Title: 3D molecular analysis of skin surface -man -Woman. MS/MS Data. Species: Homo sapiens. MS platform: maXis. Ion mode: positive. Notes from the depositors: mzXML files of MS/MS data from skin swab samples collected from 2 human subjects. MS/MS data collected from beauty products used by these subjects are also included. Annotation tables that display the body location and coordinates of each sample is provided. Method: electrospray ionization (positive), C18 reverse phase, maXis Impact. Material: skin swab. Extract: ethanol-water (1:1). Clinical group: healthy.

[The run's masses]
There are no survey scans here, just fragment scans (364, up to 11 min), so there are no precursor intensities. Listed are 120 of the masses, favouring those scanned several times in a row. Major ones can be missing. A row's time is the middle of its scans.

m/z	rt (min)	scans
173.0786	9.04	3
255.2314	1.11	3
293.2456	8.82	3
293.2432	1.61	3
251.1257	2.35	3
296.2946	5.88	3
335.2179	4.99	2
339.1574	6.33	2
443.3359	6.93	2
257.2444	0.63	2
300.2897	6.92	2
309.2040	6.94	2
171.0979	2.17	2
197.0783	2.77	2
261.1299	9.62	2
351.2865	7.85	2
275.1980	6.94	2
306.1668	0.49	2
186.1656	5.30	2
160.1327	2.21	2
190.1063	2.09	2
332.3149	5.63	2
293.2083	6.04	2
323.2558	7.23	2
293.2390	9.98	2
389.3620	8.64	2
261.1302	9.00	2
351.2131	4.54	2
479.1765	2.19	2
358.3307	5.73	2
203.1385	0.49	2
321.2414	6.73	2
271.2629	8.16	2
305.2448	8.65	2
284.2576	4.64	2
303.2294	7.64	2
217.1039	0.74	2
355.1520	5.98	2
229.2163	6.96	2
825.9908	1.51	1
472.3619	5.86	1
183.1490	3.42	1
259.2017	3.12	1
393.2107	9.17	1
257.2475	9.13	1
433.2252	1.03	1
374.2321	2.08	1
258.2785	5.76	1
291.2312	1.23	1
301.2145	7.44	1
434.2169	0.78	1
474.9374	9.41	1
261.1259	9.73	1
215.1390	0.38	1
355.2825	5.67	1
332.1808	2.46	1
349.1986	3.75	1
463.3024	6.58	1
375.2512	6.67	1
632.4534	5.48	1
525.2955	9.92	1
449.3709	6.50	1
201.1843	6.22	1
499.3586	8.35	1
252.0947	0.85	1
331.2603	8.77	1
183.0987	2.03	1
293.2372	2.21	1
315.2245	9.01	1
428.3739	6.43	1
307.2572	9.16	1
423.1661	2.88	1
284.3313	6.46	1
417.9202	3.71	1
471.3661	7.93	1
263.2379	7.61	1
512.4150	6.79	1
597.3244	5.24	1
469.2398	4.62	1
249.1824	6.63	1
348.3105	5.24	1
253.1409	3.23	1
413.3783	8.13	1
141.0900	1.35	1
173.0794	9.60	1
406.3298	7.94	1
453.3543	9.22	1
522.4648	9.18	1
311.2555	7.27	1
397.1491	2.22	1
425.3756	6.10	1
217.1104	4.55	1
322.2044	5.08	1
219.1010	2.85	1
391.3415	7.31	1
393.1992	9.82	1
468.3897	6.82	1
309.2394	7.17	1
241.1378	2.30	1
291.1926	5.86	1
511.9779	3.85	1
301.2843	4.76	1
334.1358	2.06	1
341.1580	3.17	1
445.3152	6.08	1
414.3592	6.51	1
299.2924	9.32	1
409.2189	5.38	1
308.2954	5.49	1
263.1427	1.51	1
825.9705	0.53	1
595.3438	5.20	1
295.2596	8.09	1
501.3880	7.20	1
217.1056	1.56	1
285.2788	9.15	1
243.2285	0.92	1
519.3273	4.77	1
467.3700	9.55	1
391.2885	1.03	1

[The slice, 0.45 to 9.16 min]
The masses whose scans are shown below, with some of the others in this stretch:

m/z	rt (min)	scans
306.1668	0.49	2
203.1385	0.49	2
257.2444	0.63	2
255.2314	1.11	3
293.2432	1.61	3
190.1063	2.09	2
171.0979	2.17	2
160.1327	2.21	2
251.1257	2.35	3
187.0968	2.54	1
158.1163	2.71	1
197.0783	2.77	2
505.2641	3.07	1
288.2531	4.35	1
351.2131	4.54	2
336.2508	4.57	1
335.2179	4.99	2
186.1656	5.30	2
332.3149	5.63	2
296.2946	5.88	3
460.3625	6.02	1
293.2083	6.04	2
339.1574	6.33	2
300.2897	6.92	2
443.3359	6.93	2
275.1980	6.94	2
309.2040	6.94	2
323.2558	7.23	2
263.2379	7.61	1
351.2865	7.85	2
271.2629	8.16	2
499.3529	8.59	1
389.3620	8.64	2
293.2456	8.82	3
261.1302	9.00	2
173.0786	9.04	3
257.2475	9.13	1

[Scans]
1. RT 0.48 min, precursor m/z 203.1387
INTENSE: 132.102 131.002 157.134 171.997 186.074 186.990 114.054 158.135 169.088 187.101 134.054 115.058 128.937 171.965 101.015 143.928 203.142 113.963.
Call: Tentative composition C9H19N2O3+. Some main peaks are unassigned, so the spectrum may be mixed.

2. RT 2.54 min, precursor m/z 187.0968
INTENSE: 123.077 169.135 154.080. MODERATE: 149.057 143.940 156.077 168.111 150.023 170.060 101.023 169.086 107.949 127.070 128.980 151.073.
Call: Tentative composition C9H15O4+. This ion alone may not settle the call. Some main peaks are unassigned, so the spectrum may be mixed.

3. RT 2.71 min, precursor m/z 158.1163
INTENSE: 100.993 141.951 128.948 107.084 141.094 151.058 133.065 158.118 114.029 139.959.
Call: Tentative composition C8H16NO2+. Possibly formed in the source. Some main peaks are unassigned, so the spectrum may be mixed.

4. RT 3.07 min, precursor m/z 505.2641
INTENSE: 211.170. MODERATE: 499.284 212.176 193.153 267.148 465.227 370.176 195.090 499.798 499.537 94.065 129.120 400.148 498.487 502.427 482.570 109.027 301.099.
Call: Tentative composition C24H41O11+. Some main peaks are unassigned, so the spectrum may be mixed.

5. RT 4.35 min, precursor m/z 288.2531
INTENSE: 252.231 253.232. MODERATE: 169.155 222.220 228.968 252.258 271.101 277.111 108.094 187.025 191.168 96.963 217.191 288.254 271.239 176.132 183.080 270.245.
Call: Tentative composition C16H34NO3+. Some main peaks are unassigned, so the spectrum may be mixed.

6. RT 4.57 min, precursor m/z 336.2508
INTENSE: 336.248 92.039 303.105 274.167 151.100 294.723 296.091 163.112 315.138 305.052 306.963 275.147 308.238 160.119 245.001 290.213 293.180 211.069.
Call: Tentative composition C18H35NNaO3+. This ion alone may not settle the call. Some main peaks are unassigned, so the spectrum may be mixed.

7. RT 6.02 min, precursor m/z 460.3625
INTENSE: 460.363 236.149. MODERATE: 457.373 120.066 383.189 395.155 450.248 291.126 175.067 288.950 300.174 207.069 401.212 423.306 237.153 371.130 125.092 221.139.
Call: Tentative composition C25H50NO6+.

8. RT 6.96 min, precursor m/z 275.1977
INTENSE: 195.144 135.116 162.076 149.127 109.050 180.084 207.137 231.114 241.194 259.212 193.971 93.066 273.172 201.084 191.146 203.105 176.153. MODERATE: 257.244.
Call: Tentative composition C16H28NaO2+. This ion alone may not settle the call. Some main peaks are unassigned, so the spectrum may be mixed.

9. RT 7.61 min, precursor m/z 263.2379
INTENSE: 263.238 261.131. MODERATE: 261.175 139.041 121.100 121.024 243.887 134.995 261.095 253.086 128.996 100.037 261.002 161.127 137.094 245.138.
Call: Tentative composition C18H31O+. A better scan would help confirm this. Some main peaks are unassigned, so the spectrum may be mixed.

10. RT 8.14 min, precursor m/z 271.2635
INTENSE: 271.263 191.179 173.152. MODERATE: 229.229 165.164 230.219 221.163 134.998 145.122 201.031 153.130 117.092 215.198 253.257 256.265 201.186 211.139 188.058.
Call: Tentative composition C17H35O2+.

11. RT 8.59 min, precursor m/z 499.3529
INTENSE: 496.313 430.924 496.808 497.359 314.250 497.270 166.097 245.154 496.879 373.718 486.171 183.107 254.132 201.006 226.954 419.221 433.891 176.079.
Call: Tentative composition C24H51O10+. The call may need more than this one scan. Some main peaks are unassigned, so the spectrum may be mixed.

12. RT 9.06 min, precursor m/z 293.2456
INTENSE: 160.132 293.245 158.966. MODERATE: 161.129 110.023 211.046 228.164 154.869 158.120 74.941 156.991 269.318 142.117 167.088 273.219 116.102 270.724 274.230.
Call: Tentative composition C14H33N2O4+. A better scan would help confirm this. Some main peaks are unassigned, so the spectrum may be mixed.

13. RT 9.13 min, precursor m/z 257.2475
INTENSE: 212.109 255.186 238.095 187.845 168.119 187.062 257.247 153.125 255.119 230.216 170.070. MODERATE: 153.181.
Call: Tentative composition C16H33O2+. Possibly formed in the source.

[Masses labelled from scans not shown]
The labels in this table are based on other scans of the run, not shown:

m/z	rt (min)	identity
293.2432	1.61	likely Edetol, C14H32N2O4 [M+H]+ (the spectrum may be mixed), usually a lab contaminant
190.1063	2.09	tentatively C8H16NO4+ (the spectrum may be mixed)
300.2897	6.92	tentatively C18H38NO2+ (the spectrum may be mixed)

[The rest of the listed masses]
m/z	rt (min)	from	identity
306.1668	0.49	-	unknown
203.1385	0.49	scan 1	tentatively C9H19N2O3+ (the spectrum may be mixed)
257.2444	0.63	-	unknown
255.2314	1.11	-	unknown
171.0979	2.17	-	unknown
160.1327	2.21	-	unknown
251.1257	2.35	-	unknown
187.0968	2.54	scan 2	tentatively C9H15O4+ (the spectrum may be mixed)
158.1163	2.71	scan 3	tentatively C8H16NO2+ (the spectrum may be mixed)
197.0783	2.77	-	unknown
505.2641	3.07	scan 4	tentatively C24H41O11+ (the spectrum may be mixed)
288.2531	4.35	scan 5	tentatively C16H34NO3+ (the spectrum may be mixed)
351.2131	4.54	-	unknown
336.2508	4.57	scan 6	tentatively C18H35NNaO3+ (the spectrum may be mixed)
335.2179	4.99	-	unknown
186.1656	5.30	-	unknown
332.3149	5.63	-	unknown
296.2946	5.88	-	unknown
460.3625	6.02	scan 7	tentatively C25H50NO6+
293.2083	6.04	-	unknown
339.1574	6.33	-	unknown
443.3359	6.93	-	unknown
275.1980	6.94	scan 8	tentatively C16H28NaO2+ (the spectrum may be mixed)
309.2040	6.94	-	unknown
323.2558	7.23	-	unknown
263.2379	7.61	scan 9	tentatively C18H31O+ (the spectrum may be mixed)
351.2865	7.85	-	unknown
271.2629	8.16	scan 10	tentatively C17H35O2+
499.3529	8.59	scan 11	tentatively C24H51O10+ (the spectrum may be mixed)
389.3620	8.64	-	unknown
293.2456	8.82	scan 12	tentatively C14H33N2O4+ (the spectrum may be mixed)
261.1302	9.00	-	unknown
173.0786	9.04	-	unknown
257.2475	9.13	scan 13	tentatively C16H33O2+